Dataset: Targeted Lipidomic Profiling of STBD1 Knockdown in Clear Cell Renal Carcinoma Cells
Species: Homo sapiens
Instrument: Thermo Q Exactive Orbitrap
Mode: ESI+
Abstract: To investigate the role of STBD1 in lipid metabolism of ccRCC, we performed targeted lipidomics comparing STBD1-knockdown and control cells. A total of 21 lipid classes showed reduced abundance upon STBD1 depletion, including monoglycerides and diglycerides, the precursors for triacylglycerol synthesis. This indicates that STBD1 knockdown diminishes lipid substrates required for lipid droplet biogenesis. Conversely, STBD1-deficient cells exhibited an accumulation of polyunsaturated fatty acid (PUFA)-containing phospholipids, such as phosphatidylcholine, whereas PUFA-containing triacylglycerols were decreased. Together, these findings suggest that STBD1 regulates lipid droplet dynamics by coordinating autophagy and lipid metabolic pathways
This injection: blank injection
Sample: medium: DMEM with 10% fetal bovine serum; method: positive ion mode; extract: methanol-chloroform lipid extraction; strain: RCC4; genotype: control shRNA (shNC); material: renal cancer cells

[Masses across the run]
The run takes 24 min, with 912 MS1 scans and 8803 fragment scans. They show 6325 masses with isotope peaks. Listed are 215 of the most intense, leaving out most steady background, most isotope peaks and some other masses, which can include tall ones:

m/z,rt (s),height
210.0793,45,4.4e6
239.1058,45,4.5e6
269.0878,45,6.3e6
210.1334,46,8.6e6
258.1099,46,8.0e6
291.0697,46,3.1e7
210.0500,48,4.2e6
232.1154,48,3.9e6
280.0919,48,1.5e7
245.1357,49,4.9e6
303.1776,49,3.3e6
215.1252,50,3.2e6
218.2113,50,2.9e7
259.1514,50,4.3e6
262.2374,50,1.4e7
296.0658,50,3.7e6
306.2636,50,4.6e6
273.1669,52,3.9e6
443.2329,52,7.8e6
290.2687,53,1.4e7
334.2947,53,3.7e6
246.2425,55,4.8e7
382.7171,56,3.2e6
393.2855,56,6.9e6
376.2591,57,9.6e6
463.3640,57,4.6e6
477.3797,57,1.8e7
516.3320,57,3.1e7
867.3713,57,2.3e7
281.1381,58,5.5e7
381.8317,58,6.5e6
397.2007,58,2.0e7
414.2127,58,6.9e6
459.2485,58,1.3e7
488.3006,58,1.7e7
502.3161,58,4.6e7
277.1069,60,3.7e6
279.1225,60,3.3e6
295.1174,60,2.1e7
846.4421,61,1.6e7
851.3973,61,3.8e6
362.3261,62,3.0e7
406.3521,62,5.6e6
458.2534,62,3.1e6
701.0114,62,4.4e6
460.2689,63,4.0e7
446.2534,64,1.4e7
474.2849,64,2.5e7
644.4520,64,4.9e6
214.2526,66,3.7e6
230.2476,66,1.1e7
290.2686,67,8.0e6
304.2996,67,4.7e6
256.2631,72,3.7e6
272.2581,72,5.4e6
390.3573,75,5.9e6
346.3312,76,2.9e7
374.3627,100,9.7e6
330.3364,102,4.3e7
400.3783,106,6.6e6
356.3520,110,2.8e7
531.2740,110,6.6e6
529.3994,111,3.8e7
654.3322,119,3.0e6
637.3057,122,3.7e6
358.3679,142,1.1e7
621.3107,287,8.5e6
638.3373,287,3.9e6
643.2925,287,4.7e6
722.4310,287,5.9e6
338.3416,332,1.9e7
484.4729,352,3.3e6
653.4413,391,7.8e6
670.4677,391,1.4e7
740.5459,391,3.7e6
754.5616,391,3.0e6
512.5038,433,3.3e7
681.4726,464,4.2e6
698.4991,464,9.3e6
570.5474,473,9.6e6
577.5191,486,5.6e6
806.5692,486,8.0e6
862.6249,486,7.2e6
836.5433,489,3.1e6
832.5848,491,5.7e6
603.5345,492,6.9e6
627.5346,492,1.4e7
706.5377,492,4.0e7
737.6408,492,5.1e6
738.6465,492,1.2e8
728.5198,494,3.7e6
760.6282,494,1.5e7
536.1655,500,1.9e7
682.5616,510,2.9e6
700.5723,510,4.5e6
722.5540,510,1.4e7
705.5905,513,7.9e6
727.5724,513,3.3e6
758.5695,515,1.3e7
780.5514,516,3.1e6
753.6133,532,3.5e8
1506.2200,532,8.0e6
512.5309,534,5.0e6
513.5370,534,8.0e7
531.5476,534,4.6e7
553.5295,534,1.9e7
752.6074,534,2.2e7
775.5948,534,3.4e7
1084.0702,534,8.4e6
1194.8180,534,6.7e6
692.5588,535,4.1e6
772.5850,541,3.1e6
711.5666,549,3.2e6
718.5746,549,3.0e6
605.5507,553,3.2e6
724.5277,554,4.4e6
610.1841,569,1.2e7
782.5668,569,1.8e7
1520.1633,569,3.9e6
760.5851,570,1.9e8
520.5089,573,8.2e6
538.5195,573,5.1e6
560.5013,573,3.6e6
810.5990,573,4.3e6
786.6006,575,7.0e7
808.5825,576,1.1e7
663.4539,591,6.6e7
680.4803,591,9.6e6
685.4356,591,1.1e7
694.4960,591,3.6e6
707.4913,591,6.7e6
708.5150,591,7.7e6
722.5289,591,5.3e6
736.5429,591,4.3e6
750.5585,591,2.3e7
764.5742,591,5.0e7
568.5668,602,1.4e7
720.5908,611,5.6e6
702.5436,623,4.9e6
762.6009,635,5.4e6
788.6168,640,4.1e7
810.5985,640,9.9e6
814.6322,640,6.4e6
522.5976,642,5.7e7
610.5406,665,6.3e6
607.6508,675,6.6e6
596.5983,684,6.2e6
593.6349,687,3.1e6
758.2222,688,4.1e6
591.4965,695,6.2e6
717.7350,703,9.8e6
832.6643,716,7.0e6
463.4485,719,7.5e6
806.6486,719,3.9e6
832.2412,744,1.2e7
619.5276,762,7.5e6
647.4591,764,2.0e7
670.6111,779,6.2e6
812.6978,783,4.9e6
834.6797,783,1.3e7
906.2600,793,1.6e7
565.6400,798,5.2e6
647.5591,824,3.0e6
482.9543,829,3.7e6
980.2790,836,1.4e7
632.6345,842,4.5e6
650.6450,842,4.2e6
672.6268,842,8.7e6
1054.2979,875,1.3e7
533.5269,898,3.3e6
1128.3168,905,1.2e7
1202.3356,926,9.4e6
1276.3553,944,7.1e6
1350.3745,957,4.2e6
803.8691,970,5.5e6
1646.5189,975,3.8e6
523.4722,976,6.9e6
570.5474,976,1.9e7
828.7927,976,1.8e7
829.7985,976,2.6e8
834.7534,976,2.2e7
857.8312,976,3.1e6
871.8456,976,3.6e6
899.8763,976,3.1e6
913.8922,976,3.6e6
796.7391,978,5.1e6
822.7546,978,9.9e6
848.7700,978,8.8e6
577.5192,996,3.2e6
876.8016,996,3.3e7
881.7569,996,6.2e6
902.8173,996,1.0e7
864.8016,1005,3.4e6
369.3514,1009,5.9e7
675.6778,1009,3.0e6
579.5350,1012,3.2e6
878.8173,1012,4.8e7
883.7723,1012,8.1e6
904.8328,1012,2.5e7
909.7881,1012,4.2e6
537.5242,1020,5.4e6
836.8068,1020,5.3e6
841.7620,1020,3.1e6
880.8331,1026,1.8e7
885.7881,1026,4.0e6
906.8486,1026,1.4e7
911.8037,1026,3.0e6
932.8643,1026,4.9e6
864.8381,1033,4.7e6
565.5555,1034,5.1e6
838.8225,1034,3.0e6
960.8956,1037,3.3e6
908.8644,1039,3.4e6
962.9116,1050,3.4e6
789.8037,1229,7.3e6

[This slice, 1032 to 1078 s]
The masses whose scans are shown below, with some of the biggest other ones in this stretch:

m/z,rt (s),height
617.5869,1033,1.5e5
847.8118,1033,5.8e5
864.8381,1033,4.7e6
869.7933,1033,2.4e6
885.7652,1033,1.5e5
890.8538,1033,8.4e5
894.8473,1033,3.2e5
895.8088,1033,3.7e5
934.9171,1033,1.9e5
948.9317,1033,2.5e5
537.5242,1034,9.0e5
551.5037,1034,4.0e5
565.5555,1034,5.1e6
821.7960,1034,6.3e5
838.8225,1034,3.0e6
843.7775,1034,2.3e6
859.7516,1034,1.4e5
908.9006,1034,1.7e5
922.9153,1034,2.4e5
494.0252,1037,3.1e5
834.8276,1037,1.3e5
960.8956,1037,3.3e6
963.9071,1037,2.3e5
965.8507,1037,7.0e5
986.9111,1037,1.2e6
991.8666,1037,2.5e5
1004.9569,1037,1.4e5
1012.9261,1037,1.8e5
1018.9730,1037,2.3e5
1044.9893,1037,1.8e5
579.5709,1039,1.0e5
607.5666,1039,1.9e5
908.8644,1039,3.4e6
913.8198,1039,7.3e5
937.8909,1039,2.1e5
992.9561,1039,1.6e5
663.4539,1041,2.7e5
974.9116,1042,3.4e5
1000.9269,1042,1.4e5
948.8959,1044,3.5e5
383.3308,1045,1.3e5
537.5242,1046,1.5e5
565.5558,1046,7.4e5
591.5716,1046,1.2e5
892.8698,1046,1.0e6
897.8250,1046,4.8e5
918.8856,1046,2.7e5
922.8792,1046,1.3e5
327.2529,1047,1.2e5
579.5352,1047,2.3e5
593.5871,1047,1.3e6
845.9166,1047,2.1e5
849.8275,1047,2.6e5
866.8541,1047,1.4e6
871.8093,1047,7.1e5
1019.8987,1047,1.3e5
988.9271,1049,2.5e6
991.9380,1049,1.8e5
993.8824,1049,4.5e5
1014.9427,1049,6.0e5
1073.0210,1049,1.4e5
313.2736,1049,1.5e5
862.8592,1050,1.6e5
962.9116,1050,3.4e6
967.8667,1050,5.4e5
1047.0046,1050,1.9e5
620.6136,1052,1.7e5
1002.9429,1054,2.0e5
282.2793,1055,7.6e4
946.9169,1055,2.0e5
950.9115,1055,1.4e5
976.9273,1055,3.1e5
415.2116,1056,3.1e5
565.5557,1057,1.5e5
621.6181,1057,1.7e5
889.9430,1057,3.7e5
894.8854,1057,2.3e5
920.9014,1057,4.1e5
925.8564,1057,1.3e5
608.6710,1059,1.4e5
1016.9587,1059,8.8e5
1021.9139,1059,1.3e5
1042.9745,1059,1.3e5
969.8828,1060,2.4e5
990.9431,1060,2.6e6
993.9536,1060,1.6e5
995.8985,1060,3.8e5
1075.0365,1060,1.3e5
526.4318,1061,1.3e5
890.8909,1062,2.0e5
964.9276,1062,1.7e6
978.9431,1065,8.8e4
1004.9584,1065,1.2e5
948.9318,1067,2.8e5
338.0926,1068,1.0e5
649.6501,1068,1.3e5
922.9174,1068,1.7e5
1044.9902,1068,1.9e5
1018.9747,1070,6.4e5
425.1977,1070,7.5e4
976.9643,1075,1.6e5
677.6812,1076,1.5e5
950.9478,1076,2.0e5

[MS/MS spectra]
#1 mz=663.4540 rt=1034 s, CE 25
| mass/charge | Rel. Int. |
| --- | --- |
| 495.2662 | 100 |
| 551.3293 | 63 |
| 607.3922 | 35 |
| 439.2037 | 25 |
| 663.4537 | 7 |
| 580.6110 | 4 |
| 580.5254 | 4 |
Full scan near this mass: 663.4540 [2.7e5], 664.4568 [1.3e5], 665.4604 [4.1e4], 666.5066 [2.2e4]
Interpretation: [M+H]+ of C42H63O4P, probably Tris(2,4-di-tert-butylphenyl)phosphate, CC(C)(C)c1ccc(OP(=O)(Oc2ccc(C(C)(C)C)cc2C(C)(C)C)Oc2ccc(C(C)(C)C)cc2C(C)(C)C)c(C(C)(C)C)c1.

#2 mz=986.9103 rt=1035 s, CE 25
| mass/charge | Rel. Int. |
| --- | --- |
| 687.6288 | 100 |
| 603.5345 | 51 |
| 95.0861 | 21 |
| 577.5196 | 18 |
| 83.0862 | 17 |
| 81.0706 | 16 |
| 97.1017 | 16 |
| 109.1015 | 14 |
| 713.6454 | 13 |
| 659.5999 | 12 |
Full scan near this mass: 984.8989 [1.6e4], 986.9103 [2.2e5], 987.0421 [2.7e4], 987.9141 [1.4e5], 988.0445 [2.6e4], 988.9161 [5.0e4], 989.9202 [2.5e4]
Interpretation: Level 3: TG 60:3 | C63H116O6 | [M+NH4]+.
Annotated peaks:
  81.0706 = C6H9+
  83.0862 = C6H11+
  95.0861 = C7H11+
  97.1017 = C7H13+
  109.1015 = C8H13+
  659.5999 = C43H79O4+
  713.6454 = C47H85O4+

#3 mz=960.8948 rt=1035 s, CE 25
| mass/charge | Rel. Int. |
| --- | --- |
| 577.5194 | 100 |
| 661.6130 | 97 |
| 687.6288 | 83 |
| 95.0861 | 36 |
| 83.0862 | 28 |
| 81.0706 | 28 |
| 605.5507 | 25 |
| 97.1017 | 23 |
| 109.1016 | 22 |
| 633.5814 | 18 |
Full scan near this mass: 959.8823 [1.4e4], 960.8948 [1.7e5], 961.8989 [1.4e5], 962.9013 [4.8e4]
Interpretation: Level 3: TG 58:2 | C61H114O6 | [M+NH4]+. Only the total of carbons and double bonds is known.
Annotated peaks:
  81.0706 = C6H9+
  83.0862 = C6H11+
  95.0861 = C7H11+
  97.1017 = C7H13+
  109.1016 = C8H13+

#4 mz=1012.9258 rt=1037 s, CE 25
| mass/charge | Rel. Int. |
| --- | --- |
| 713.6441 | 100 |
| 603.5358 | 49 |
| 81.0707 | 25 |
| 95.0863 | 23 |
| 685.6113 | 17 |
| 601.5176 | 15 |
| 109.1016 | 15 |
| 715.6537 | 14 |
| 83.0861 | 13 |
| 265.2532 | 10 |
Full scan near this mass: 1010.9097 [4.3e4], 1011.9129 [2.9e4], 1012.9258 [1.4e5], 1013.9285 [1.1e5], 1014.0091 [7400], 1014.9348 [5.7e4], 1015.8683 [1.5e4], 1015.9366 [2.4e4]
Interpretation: Lipid: TG 62:4 (C65H118O6, [M+NH4]+).
Annotated peaks:
  81.0707 = C6H9+
  83.0861 = C6H11+
  95.0863 = C7H11+
  109.1016 = C8H13+
  265.2532 = C18H33O+
  603.5358 = C39H71O4+

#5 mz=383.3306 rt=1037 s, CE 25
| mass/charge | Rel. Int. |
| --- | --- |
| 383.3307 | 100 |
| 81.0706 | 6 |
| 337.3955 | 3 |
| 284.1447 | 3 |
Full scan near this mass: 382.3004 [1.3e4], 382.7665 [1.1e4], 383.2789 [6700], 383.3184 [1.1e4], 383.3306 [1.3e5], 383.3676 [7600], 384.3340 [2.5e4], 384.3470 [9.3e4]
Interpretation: The ion is C27H43O+. A better scan would help confirm this. Estimated probability 0.95.
Annotated peaks:
  81.0706 = C6H9+
  383.3307 = precursor
Chance of each structure:
  3,5-cholestadien-7-one, CC(C)CCCC(C)C1CCC2C3C(=O)C=C4C=CCCC4(C)C3CCC12C as [M+H]+ (0.37)
  CC(C)CCCC(C)C1CCC2C3C(C=O)=C4C=CCCC4(C)C3CCC12C as [M+H]+ (0.12)
  CC(C)CCCC(C)C1CCC2C3C(O)C4OC45CC(O)CCC5(C)C3CCC12C as [M+H-2H2O]+ (0.05)
  CC(C)CCCC(C)C1CCC2C3CC=C4C(=O)C=CCC4(C)C3CCC12C as [M+H]+ (0.04)
  none of these (0.42)

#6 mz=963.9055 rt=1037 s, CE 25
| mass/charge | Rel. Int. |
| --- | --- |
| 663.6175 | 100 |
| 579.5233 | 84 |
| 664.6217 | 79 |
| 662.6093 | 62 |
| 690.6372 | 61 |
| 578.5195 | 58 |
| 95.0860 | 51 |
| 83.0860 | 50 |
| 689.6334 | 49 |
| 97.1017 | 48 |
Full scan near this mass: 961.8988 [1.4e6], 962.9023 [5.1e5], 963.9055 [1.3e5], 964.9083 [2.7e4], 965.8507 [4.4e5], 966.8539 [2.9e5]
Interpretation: The ion is C60H119N2O6+. This ion alone may not settle the call. Estimated probability 0.97.
Annotated peaks:
  83.0860 = C6H11+
  95.0860 = C7H11+
  97.1017 = C7H13+
  662.6093 = C42H80NO4+
  689.6334 = C44H83NO4+•

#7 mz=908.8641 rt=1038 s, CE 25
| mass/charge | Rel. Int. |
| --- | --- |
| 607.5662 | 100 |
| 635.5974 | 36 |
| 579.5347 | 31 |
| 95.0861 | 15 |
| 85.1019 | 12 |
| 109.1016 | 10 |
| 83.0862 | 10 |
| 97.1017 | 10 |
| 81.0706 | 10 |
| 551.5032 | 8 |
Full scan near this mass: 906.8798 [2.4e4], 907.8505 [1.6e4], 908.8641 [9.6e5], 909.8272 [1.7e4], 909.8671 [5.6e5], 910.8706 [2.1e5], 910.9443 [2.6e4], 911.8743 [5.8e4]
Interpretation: Level 3: TG 54:0 | C57H110O6 | [M+NH4]+.
Annotated peaks:
  81.0706 = C6H9+
  83.0862 = C6H11+
  85.1019 = C6H13+
  95.0861 = C7H11+
  97.1017 = C7H13+
  109.1016 = C8H13+

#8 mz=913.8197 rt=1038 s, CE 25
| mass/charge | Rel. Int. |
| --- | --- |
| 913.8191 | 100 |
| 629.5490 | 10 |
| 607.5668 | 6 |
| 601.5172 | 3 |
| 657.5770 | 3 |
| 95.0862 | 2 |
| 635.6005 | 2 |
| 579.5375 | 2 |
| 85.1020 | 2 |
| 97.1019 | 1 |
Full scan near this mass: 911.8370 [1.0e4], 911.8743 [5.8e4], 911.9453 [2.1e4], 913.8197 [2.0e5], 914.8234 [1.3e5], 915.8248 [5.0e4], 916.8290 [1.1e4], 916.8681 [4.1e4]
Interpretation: Appears at about the same time as scan 7, and together they fit one molecule, C57H110O6, as [M+NH4]+ there and [M+Na]+ here. That would make the ion C57H110NaO6+.
Annotated peaks:
  85.1020 = C6H13+
  95.0862 = C7H11+
  97.1019 = C7H13+
  579.5375 = C37H71O4+
  607.5668 = C37H76NaO4+
  629.5490 = C39H74NaO4+
  635.6005 = C41H79O4+
  913.8191 = precursor

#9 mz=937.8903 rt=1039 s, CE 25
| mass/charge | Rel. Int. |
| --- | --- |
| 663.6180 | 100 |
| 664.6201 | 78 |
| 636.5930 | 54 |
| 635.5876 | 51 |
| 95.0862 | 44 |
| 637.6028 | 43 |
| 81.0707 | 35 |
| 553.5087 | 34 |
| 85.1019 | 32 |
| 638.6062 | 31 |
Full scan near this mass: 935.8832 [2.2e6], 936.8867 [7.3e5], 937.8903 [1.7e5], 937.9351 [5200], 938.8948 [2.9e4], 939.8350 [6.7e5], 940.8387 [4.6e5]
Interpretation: The ion is C58H117N2O6+. This ion alone may not settle the call. Estimated probability 0.97.
Annotated peaks:
  81.0707 = C6H9+
  85.1019 = C6H13+
  95.0862 = C7H11+

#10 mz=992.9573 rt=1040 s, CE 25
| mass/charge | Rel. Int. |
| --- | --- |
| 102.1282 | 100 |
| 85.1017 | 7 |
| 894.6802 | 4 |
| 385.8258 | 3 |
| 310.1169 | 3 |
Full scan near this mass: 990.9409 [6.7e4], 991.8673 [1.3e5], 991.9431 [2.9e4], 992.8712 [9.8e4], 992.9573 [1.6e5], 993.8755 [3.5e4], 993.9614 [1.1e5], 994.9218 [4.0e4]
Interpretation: Best ion formula, uncertain: C63H126NO6+. Estimated probability 0.82. Likely class: Glycerolipids.
Annotated peaks:
  85.1017 = C6H13+

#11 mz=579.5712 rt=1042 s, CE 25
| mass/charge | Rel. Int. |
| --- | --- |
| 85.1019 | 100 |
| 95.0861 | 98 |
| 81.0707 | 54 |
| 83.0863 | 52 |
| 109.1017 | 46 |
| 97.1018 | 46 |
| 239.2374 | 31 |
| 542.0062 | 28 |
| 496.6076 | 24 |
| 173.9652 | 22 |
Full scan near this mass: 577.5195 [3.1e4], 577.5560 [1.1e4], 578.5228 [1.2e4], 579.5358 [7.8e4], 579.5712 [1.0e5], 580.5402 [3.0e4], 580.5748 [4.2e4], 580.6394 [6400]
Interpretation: Formula only (level 4): C38H74O3, [M+H]+.
Annotated peaks:
  81.0707 = C6H9+
  83.0863 = C6H11+
  85.1019 = C6H13+
  95.0861 = C7H11+
  97.1018 = C7H13+
  109.1017 = C8H13+
  239.2374 = C16H31O+

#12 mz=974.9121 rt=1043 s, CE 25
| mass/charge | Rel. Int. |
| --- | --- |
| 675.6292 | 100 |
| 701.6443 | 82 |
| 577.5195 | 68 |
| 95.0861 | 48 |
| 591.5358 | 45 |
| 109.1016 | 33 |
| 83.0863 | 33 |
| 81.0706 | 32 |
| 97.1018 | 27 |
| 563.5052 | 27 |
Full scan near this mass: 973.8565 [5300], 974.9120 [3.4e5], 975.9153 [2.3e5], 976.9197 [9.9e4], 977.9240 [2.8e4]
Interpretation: triacylglycerol; TG 59:2; C62H116O6; [M+NH4]+.
Annotated peaks:
  81.0706 = C6H9+
  83.0863 = C6H11+
  95.0861 = C7H11+
  97.1018 = C7H13+
  109.1016 = C8H13+
  563.5052 = C36H67O4+
  591.5358 = C38H71O4+

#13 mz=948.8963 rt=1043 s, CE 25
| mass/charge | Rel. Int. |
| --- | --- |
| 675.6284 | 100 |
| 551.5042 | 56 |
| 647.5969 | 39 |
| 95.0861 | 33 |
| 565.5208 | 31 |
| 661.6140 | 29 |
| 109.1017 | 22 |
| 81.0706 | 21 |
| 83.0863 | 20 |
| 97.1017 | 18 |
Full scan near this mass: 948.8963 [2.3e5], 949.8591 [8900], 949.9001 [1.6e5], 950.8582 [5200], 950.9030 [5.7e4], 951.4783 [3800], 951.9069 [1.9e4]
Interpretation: [M+NH4]+ of TG 57:1, C60H114O6 (rule-based lipid annotation).
Annotated peaks:
  81.0706 = C6H9+
  83.0863 = C6H11+
  95.0861 = C7H11+
  97.1017 = C7H13+
  109.1017 = C8H13+
  565.5208 = C36H69O4+
  661.6140 = C43H81O4+

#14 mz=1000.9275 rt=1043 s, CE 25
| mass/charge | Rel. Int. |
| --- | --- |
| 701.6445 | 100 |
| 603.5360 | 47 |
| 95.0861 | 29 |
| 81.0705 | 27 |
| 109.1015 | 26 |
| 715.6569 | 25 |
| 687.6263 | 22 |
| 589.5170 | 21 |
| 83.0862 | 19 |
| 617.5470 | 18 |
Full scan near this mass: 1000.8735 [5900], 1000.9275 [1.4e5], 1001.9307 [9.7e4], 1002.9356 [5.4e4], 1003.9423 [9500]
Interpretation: Level 3: TG 61:3 | C64H118O6 | [M+NH4]+.
Annotated peaks:
  81.0705 = C6H9+
  83.0862 = C6H11+
  95.0861 = C7H11+
  109.1015 = C8H13+
  603.5360 = C39H71O4+

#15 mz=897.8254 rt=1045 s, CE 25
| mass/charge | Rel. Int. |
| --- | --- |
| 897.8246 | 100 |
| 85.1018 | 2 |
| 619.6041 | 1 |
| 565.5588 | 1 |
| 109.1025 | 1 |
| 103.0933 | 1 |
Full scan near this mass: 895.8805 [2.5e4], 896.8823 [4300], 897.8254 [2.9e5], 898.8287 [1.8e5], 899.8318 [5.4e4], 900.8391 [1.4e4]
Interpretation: Best ion formula, uncertain: C57H110NaO5+.
Annotated peaks:
  85.1018 = C6H13+
  109.1025 = C8H13+
  565.5588 = C37H73O3+
  897.8246 = precursor

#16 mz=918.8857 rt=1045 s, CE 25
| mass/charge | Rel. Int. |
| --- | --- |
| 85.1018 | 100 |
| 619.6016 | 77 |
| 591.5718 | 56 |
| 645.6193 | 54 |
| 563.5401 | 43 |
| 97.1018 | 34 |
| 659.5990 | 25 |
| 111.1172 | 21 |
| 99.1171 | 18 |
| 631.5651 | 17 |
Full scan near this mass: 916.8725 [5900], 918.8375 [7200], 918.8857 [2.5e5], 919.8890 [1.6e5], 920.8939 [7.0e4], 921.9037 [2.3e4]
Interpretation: C59H116NO5+; most likely C59H112O5 as [M+NH4]+. No structure assigned. Estimated probability 0.92.
Annotated peaks:
  85.1018 = C6H13+
  97.1018 = C7H13+
  99.1171 = C7H15+
  111.1172 = C8H15+
  645.6193 = C43H81O3+

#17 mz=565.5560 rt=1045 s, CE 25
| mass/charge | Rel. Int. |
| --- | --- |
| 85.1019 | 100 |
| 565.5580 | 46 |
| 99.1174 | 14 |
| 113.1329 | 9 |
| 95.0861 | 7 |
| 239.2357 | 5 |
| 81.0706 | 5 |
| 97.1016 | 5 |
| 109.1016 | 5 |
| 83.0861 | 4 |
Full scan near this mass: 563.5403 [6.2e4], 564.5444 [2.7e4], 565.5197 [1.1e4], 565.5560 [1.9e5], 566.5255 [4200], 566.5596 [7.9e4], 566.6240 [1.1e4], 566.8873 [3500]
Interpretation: Precursor ion composition C37H73O3+; no structure assigned.
Annotated peaks:
  81.0706 = C6H9+
  83.0861 = C6H11+
  85.1019 = C6H13+
  95.0861 = C7H11+
  97.1016 = C7H13+
  99.1174 = C7H15+
  109.1016 = C8H13+
  113.1329 = C8H17+
  565.5580 = precursor

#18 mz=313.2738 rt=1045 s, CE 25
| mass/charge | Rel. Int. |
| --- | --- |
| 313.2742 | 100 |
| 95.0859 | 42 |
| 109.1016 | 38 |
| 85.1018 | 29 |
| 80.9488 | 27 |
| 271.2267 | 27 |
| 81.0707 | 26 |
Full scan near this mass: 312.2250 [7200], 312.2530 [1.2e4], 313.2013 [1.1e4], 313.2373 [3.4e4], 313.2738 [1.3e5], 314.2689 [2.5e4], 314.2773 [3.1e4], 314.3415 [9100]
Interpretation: The ion is C19H37O3+. Estimated probability 1.00. Likely class: Glycerolipids.
Annotated peaks:
  81.0707 = C6H9+
  85.1018 = C6H13+
  95.0859 = C7H11+
  109.1016 = C8H13+
  313.2742 = precursor

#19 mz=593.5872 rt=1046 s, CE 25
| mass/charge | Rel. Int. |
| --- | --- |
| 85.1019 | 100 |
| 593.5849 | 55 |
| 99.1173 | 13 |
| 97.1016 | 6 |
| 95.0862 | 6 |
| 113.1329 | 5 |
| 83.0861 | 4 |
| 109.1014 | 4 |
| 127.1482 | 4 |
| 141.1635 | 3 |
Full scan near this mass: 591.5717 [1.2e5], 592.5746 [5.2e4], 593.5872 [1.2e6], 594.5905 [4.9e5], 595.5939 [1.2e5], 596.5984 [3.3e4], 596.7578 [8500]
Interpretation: Tentative formulas, best first: C39H77O3+, score 0.86. Top candidate: [M+H]+ of C39H76O3. Assuming C39H77O3+: peaks explained: 127.1482 C9H19+, 113.1329 C8H17+, 109.1014 C8H13+, 99.1173 C7H15+, 97.1016 C7H13+, 95.0862 C7H11+, 85.1019 C6H13+, 83.0861 C6H11+.

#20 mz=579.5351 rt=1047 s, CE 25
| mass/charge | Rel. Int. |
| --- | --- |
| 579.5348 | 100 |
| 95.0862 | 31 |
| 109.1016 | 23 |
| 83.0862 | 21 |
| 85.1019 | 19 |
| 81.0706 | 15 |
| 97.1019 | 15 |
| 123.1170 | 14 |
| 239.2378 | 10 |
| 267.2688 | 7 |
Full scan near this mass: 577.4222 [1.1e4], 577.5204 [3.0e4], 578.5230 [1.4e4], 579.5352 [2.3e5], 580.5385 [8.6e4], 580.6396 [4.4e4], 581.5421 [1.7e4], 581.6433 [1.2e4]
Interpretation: The ion is C37H71O4+. Estimated probability 0.99. Likely class: Glycerolipids.
Annotated peaks:
  81.0706 = C6H9+
  83.0862 = C6H11+
  85.1019 = C6H13+
  95.0862 = C7H11+
  97.1019 = C7H13+
  109.1016 = C8H13+
  123.1170 = C9H15+
  239.2378 = C16H31O+
  267.2688 = C18H35O+
  579.5348 = precursor

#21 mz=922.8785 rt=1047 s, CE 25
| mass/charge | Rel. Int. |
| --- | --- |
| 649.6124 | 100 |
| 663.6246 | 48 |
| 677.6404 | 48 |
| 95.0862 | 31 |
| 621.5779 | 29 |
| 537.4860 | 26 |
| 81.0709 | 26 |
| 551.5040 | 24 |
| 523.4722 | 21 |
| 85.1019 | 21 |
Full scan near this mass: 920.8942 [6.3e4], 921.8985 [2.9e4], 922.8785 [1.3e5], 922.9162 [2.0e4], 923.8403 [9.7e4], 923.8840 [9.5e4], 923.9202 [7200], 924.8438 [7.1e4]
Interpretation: Lipid: TG 55:0 (C58H112O6, [M+NH4]+).
Annotated peaks:
  81.0709 = C6H9+
  85.1019 = C6H13+
  95.0862 = C7H11+

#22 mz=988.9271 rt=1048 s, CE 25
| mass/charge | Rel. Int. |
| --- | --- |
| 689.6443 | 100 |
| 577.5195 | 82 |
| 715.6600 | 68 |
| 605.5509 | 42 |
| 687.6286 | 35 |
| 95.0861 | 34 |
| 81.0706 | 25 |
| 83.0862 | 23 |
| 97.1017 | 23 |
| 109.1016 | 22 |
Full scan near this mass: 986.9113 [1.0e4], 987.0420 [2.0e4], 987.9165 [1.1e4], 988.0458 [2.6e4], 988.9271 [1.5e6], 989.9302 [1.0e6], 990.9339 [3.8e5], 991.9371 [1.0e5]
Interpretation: [M+NH4]+ of TG 60:2, C63H118O6 (rule-based lipid annotation).
Annotated peaks:
  81.0706 = C6H9+
  83.0862 = C6H11+
  95.0861 = C7H11+
  97.1017 = C7H13+
  109.1016 = C8H13+

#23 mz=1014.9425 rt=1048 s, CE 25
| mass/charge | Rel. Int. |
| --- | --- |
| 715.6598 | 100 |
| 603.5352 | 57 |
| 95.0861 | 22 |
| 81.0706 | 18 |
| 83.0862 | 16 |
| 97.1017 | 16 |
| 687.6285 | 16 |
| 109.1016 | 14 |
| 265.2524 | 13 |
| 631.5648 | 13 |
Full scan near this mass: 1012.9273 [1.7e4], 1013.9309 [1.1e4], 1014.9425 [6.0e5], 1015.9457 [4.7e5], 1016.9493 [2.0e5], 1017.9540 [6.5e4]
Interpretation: Level 3: TG 62:3 | C65H120O6 | [M+NH4]+. Only the total of carbons and double bonds is known.
Annotated peaks:
  81.0706 = C6H9+
  83.0862 = C6H11+
  95.0861 = C7H11+
  97.1017 = C7H13+
  109.1016 = C8H13+

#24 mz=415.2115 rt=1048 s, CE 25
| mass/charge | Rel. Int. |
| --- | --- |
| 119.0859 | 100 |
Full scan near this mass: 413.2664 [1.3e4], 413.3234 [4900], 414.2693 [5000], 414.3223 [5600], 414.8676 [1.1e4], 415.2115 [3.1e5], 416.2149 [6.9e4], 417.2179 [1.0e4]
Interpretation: The ion is C24H31O6+. Estimated probability 0.92.
Annotated peaks:
  119.0859 = C9H11+
Chance of each structure for C24H32O7 [M+H-H2O]+:
  Schizandrin, COc1cc2c(c(OC)c1OC)-c1c(cc(OC)c(OC)c1OC)CC(C)(O)C(C)C2 (0.27)
  none of these (0.73)

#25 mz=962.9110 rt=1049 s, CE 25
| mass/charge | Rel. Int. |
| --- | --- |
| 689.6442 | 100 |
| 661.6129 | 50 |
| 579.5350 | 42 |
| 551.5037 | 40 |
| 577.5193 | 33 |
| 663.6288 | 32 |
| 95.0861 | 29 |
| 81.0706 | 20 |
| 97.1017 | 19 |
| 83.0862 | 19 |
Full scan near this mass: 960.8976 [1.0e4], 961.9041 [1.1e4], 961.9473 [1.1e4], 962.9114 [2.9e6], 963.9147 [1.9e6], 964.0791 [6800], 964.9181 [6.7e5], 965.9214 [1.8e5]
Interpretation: Lipid: TG 58:1 (C61H116O6, [M+NH4]+). Only the total of carbons and double bonds is known.
Annotated peaks:
  81.0706 = C6H9+
  83.0862 = C6H11+
  95.0861 = C7H11+
  97.1017 = C7H13+

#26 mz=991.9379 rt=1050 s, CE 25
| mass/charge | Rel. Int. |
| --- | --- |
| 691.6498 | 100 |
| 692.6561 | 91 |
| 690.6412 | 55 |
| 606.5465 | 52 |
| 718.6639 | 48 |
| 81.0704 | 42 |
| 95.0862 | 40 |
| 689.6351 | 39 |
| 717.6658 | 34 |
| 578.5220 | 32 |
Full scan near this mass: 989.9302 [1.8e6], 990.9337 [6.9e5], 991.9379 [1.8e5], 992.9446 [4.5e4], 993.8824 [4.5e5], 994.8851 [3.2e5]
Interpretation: The ion is C62H123N2O6+. This ion alone may not settle the call. Estimated probability 0.91.
Annotated peaks:
  81.0704 = C6H9+
  95.0862 = C7H11+
  606.5465 = C38H72NO4+
  689.6351 = C44H83NO4+•
  690.6412 = C44H84NO4+
  717.6658 = C46H87NO4+•
  718.6639 = C45H86N2O4+•

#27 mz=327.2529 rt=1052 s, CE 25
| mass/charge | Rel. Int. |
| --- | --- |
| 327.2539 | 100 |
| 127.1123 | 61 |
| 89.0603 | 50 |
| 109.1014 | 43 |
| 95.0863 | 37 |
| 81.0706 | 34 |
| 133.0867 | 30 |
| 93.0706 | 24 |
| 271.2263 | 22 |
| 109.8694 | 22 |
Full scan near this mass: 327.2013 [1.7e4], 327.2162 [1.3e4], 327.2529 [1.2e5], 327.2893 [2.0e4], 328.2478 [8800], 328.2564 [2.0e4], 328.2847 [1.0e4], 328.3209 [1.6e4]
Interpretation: The ion is C19H35O4+. Estimated probability 1.00.
Annotated peaks:
  81.0706 = C6H9+
  93.0706 = C7H9+
  95.0863 = C7H11+
  109.1014 = C8H13+
  127.1123 = C8H15O+
  327.2539 = precursor

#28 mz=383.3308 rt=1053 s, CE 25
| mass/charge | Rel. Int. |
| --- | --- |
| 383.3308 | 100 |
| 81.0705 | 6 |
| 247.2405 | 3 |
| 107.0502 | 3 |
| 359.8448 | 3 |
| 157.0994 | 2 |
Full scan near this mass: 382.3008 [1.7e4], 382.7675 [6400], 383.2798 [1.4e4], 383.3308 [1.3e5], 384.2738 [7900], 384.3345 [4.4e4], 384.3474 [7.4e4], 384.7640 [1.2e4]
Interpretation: The ion is C27H43O+. Estimated probability 1.00.
Annotated peaks:
  81.0705 = C6H9+
  107.0502 = C7H7O+
  383.3308 = precursor
Chance of each structure:
  7-Oxocholesterol, CC(C)CCCC(C)C1CCC2C3C(=O)C=C4CC(O)CCC4(C)C3CCC12C as [M+H-H2O]+ (0.27)
  CC(C)CCCC(C)C1CCC2C3C(C=O)=C4C=CCCC4(C)C3CCC12C as [M+H]+ (0.07)
  CC(C)CCCC(C)C1CCC2C3C(O)C4OC45CC(O)CCC5(C)C3CCC12C as [M+H-2H2O]+ (0.03)
  none of these (0.63)

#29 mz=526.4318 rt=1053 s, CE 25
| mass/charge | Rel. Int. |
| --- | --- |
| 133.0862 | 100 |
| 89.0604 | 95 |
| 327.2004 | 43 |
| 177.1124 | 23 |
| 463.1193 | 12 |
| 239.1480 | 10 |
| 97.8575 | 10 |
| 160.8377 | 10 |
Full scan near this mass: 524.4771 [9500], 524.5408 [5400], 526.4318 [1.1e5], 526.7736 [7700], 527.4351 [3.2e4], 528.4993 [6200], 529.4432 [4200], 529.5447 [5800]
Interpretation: C27H60NO8+; most likely C27H56O8 as [M+NH4]+. No structure assigned. Estimated probability 0.98.
Chance of each structure for C27H56O8 [M+NH4]+:
  CCCCCCCCCCCCCOCCOCCOCCOCCOCCOCCOCCO (0.19)
  CCCCCCCCCCCC(C)OCCOCCOCCOCCOCCOCCOCCO (in silico) (0.10)
  none of these (0.71)

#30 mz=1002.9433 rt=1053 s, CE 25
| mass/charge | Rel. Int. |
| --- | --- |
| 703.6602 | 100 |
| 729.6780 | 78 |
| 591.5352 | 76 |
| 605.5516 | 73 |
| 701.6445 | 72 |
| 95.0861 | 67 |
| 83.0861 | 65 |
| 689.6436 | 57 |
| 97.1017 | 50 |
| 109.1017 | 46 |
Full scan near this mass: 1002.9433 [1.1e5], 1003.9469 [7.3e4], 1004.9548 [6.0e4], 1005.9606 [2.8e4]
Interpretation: [M+NH4]+ of TG 61:2, C64H120O6 (rule-based lipid annotation).
Annotated peaks:
  83.0861 = C6H11+
  95.0861 = C7H11+
  97.1017 = C7H13+
  109.1017 = C8H13+
  605.5516 = C39H73O4+
  729.6780 = C48H89O4+

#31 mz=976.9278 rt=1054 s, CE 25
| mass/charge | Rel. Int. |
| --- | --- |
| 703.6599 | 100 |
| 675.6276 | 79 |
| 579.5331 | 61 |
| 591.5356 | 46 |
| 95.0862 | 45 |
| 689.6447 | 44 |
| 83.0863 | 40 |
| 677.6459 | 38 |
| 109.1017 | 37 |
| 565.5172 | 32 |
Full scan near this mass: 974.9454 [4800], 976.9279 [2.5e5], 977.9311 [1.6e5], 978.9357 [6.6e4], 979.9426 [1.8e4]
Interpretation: Lipid: TG 59:1 (C62H118O6, [M+NH4]+). Only the total of carbons and double bonds is known.
Annotated peaks:
  83.0863 = C6H11+
  95.0862 = C7H11+
  109.1017 = C8H13+
  591.5356 = C38H71O4+
  677.6459 = C44H85O4+

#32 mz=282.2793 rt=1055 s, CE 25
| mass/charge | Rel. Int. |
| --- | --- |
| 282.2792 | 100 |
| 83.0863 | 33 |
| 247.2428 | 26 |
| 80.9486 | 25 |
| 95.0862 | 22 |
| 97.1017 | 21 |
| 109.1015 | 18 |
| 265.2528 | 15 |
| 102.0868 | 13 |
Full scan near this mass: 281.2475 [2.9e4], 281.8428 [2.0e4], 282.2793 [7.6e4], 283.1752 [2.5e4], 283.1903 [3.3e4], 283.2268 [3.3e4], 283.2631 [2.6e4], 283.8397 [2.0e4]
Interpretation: The ion is C18H36NO+. Estimated probability 1.00. Likely class: Fatty Acyls.
Annotated peaks:
  83.0863 = C6H11+
  95.0862 = C7H11+
  97.1017 = C7H13+
  109.1015 = C8H13+
  247.2428 = C18H31+ (H2O + NH3 lost)
  282.2792 = precursor

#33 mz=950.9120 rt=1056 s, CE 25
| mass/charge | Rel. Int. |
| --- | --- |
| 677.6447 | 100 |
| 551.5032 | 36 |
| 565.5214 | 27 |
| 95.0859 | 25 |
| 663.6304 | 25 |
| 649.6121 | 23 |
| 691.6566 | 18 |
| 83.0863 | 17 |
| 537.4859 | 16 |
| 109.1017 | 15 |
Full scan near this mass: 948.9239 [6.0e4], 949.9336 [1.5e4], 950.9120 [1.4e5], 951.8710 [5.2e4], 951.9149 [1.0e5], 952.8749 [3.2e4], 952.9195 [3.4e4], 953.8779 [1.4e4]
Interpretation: triacylglycerol; TG 57:0; C60H116O6; [M+NH4]+.
Annotated peaks:
  83.0863 = C6H11+
  95.0859 = C7H11+
  109.1017 = C8H13+
  565.5214 = C36H69O4+
  663.6304 = C43H83O4+

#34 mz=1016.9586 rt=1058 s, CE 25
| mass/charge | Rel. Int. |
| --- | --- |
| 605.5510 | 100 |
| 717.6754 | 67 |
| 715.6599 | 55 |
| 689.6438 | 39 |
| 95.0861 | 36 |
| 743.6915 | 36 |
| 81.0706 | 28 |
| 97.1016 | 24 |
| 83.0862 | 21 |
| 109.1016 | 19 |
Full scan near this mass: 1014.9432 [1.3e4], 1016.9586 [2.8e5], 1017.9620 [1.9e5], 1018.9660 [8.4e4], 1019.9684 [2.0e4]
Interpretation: triacylglycerol; TG 62:2; C65H122O6; [M+NH4]+.
Annotated peaks:
  81.0706 = C6H9+
  83.0862 = C6H11+
  95.0861 = C7H11+
  97.1016 = C7H13+
  109.1016 = C8H13+

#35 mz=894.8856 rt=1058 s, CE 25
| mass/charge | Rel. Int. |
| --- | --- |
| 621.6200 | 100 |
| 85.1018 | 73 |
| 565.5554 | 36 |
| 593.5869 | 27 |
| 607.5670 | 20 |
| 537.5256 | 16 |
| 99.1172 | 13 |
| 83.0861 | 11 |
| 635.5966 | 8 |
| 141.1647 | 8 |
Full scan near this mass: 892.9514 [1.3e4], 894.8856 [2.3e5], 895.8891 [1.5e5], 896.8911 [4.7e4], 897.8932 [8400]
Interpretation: Best ion formula, uncertain: C57H116NO5+.
Annotated peaks:
  83.0861 = C6H11+
  85.1018 = C6H13+
  99.1172 = C7H15+
  141.1647 = C10H21+
  537.5256 = C35H69O3+
  621.6200 = C41H81O3+

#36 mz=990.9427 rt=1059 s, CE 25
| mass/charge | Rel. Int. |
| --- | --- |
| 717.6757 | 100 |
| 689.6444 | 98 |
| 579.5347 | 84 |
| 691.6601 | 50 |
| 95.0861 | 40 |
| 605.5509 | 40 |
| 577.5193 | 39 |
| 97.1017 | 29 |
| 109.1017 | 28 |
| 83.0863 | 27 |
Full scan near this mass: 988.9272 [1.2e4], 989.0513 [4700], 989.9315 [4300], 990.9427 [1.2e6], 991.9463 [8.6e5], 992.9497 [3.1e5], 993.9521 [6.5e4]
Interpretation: triacylglycerol; TG 60:1; C63H120O6; [M+NH4]+.
Annotated peaks:
  83.0863 = C6H11+
  95.0861 = C7H11+
  97.1017 = C7H13+
  109.1017 = C8H13+

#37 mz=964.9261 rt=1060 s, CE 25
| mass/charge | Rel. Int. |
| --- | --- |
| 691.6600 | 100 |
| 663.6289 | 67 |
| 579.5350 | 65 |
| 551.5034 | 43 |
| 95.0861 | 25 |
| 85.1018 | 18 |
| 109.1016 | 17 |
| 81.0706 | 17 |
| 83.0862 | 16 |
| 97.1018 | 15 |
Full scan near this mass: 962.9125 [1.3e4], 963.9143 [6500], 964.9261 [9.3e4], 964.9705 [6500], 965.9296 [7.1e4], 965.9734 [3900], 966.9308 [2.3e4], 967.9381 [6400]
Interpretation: Lipid: TG 58:0 (C61H118O6, [M+NH4]+).
Annotated peaks:
  81.0706 = C6H9+
  83.0862 = C6H11+
  85.1018 = C6H13+
  95.0861 = C7H11+
  97.1018 = C7H13+
  109.1016 = C8H13+

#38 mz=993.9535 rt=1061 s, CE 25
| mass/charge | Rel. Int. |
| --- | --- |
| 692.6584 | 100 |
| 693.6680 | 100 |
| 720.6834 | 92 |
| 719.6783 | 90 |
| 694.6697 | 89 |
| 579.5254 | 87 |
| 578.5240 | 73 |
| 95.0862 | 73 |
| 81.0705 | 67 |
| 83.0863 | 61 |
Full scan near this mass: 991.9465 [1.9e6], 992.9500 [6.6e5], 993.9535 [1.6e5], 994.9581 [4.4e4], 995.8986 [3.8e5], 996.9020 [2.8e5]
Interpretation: The ion is C62H125N2O6+. This ion alone may not settle the call.

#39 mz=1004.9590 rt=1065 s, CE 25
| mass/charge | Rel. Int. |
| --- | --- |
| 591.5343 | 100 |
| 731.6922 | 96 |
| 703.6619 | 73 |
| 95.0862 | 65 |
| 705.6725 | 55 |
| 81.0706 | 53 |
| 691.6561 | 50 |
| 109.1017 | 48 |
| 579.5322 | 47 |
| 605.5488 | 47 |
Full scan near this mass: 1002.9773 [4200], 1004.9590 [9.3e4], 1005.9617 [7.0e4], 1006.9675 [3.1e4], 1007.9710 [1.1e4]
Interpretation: [M+NH4]+ of TG 61:1, C64H122O6 (rule-based lipid annotation).
Annotated peaks:
  81.0706 = C6H9+
  95.0862 = C7H11+
  109.1017 = C8H13+
  703.6619 = C46H87O4+

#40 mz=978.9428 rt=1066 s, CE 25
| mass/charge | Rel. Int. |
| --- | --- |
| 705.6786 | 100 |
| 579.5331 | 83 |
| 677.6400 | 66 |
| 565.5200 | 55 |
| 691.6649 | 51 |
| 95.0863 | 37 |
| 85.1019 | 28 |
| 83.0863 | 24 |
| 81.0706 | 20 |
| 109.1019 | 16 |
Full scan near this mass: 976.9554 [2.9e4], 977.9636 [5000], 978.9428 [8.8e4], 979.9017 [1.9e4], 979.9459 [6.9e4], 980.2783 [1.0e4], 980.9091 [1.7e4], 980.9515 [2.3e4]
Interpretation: [M+NH4]+ of TG 59:0, C62H120O6 (rule-based lipid annotation).
Annotated peaks:
  81.0706 = C6H9+
  83.0863 = C6H11+
  85.1019 = C6H13+
  95.0863 = C7H11+
  109.1019 = C8H13+
  565.5200 = C36H69O4+
  691.6649 = C45H87O4+
  705.6786 = C46H89O4+

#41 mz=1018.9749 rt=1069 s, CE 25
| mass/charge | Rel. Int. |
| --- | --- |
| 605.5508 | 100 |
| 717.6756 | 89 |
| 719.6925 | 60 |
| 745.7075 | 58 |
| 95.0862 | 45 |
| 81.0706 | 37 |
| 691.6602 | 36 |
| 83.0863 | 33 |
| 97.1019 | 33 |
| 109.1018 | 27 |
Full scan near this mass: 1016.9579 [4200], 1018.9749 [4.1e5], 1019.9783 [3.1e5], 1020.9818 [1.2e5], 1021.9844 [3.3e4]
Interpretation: Lipid: TG 62:1 (C65H124O6, [M+NH4]+).
Annotated peaks:
  81.0706 = C6H9+
  83.0863 = C6H11+
  95.0862 = C7H11+
  97.1019 = C7H13+
  109.1018 = C8H13+
  719.6925 = C47H91O4+

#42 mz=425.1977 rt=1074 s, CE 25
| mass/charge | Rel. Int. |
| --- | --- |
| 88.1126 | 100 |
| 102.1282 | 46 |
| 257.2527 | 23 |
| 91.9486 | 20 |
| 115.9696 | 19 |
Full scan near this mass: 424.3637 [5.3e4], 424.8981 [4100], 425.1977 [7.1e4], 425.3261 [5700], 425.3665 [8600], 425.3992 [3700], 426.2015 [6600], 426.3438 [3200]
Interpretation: Fragments with one fitting formula: 102.1282 C6H16N+, 88.1126 C5H14N+.

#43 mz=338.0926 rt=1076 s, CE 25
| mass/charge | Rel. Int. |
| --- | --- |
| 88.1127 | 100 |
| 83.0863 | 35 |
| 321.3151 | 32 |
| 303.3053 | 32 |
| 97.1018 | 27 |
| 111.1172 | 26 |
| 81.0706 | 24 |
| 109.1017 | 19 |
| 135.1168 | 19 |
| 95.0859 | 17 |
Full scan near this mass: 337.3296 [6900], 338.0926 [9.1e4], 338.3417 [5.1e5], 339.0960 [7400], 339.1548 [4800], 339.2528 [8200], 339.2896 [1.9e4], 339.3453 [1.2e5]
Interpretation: Fragments with one fitting formula: 111.1172 C8H15+, 109.1017 C8H13+, 97.1018 C7H13+, 95.0859 C7H11+, 88.1127 C5H14N+, 83.0863 C6H11+, 81.0706 C6H9+. The spectrum may be mixed.

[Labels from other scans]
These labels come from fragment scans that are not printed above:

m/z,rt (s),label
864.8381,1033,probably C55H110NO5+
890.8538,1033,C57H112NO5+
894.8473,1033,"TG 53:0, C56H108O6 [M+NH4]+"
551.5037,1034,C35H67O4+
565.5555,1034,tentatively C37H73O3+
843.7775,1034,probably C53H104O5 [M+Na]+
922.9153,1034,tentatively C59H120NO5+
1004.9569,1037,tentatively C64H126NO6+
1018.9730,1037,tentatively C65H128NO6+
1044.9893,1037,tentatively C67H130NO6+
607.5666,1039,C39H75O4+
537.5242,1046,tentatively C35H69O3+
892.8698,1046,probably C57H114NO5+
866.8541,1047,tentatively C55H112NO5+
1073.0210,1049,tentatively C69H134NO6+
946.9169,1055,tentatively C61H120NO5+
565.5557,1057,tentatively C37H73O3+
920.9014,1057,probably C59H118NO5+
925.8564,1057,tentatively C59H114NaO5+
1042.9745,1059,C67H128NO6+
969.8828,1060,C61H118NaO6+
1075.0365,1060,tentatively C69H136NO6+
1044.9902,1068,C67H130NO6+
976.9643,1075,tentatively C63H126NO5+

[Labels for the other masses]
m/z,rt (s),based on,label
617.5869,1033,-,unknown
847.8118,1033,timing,probably [M+H]+ of the molecule that gives 864.8381 (C55H106O5)
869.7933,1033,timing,probably [M+Na]+ of the molecule that gives 864.8381 (C55H106O5)
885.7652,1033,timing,probably [M+K]+ of the molecule that gives 864.8381 (C55H106O5)
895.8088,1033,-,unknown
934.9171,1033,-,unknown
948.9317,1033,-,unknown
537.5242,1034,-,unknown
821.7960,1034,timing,probably [M+H]+ of the molecule that gives 843.7775 (C53H104O5)
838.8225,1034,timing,probably [M+NH4]+ of the molecule that gives 843.7775 (C53H104O5)
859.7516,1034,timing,probably [M+K]+ of the molecule that gives 843.7775 (C53H104O5)
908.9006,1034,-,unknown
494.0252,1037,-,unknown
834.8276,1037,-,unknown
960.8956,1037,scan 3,"TG 58:2, C61H114O6 [M+NH4]+"
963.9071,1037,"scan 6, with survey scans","probably an isotope peak of 960.8956, and not the ion that its scan alone suggests"
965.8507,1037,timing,probably [M+Na]+ of the molecule that gives 960.8956 (TG 58:2)
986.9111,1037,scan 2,"TG 60:3, C63H116O6 [M+NH4]+"
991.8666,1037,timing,probably [M+Na]+ of the molecule that gives 986.9111 (TG 60:3)
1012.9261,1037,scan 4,"TG 62:4, C65H118O6 [M+NH4]+"
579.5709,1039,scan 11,probably C38H74O3 [M+H]+
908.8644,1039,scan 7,"TG 54:0, C57H110O6 [M+NH4]+"
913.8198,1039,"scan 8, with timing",probably [M+Na]+ of the molecule that gives 908.8644 (TG 54:0)
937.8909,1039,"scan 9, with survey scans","probably an isotope peak of 934.8801, and not the ion that its scan alone suggests"
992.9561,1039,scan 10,tentatively C63H126NO6+
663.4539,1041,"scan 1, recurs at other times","likely Tris(2,4-di-tert-butylphenyl)phosphate, C42H63O4P [M+H]+, usually a lab contaminant (perhaps background, or a peak's tail)"
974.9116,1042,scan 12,"TG 59:2, C62H116O6 [M+NH4]+"
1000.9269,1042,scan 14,"TG 61:3, C64H118O6 [M+NH4]+"
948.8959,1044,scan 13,"TG 57:1, C60H114O6 [M+NH4]+"
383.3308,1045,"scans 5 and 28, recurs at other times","probably C27H43O+ (perhaps background, or a peak's tail)"
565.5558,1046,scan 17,C37H73O3+
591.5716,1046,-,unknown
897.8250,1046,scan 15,tentatively C57H110NaO5+
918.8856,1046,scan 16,probably C59H112O5 [M+NH4]+
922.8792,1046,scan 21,"TG 55:0, C58H112O6 [M+NH4]+"
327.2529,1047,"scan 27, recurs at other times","C19H35O4+ (perhaps background, or a peak's tail)"
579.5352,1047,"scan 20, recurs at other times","C37H71O4+ (perhaps background, or a peak's tail)"
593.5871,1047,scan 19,unknown
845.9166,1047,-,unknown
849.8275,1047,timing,probably [M+H]+ of the molecule that gives 866.8541 (tentatively C55H108O5)
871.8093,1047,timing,probably [M+Na]+ of the molecule that gives 866.8541 (tentatively C55H108O5)
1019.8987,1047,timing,probably [M+Na]+ of the molecule that gives 1014.9427 (TG 62:3)
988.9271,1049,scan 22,"TG 60:2, C63H118O6 [M+NH4]+"
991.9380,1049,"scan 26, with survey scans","probably an isotope peak of 988.9271, and not the ion that its scan alone suggests"
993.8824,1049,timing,probably [M+Na]+ of the molecule that gives 988.9271 (TG 60:2)
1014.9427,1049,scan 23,"TG 62:3, C65H120O6 [M+NH4]+"
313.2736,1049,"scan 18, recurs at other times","C19H37O3+ (perhaps background, or a peak's tail)"
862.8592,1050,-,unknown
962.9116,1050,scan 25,"TG 58:1, C61H116O6 [M+NH4]+"
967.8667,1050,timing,probably [M+Na]+ of the molecule that gives 962.9116 (TG 58:1)
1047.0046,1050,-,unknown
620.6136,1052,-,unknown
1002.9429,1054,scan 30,"TG 61:2, C64H120O6 [M+NH4]+"
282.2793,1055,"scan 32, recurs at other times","C18H36NO+ (perhaps background, or a peak's tail)"
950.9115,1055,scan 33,"TG 57:0, C60H116O6 [M+NH4]+"
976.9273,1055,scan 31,"TG 59:1, C62H118O6 [M+NH4]+"
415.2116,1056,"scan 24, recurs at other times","C24H31O6+ (perhaps background, or a peak's tail)"
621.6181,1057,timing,probably an in-source fragment of the molecule that gives 894.8854 (tentatively C57H116NO5+)
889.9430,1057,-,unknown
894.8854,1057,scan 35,tentatively C57H116NO5+
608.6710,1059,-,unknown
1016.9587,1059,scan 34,"TG 62:2, C65H122O6 [M+NH4]+"
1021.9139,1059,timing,probably [M+Na]+ of the molecule that gives 1016.9587 (TG 62:2)
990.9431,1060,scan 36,"TG 60:1, C63H120O6 [M+NH4]+"
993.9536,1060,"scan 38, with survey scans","probably an isotope peak of 990.9431, and not the ion that its scan alone suggests"
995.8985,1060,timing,probably [M+Na]+ of the molecule that gives 990.9431 (TG 60:1)
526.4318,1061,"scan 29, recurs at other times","probably C27H56O8 [M+NH4]+ (perhaps background, or a peak's tail)"
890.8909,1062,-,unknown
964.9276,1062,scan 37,"TG 58:0, C61H118O6 [M+NH4]+"
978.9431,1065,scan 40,"TG 59:0, C62H120O6 [M+NH4]+"
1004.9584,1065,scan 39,"TG 61:1, C64H122O6 [M+NH4]+"
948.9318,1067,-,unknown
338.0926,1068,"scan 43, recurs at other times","unknown (perhaps background, or a peak's tail)"
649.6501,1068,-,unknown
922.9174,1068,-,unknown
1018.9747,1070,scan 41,"TG 62:1, C65H124O6 [M+NH4]+"
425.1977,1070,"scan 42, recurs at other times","unknown (perhaps background, or a peak's tail)"
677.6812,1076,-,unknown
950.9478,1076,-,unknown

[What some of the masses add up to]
- At 1033 s, 4 masses probably come from one molecule, C55H106O5: 864.8381 [M+NH4]+, 847.8118 [M+H]+, 869.7933 [M+Na]+ and 885.7652 [M+K]+.
- At 1034 s, 4 masses probably come from one molecule, C53H104O5: 843.7775 [M+Na]+, 821.7960 [M+H]+, 838.8225 [M+NH4]+ and 859.7516 [M+K]+.
- At 1037 s, 2 masses probably come from one molecule, TG 58:2 (C61H114O6): 960.8956 [M+NH4]+ and 965.8507 [M+Na]+.
- At 1037 s, 2 masses probably come from one molecule, TG 60:3 (C63H116O6): 986.9111 [M+NH4]+ and 991.8666 [M+Na]+.
- At 1039 s, 2 masses probably come from one molecule, TG 54:0 (C57H110O6): 908.8644 [M+NH4]+ and 913.8198 [M+Na]+.
- At 1047 s, 3 masses probably come from one molecule, C55H108O5: 866.8541 [M+NH4]+, 849.8275 [M+H]+ and 871.8093 [M+Na]+.
- At 1049 s, 2 masses probably come from one molecule, TG 60:2 (C63H118O6): 988.9271 [M+NH4]+ and 993.8824 [M+Na]+.
- At 1049 s, 2 masses probably come from one molecule, TG 62:3 (C65H120O6): 1014.9427 [M+NH4]+ and 1019.8987 [M+Na]+.
- At 1050 s, 2 masses probably come from one molecule, TG 58:1 (C61H116O6): 962.9116 [M+NH4]+ and 967.8667 [M+Na]+.
- At 1059 s, 2 masses probably come from one molecule, TG 62:2 (C65H122O6): 1016.9587 [M+NH4]+ and 1021.9139 [M+Na]+.
- At 1060 s, 2 masses probably come from one molecule, TG 60:1 (C63H120O6): 990.9431 [M+NH4]+ and 995.8985 [M+Na]+.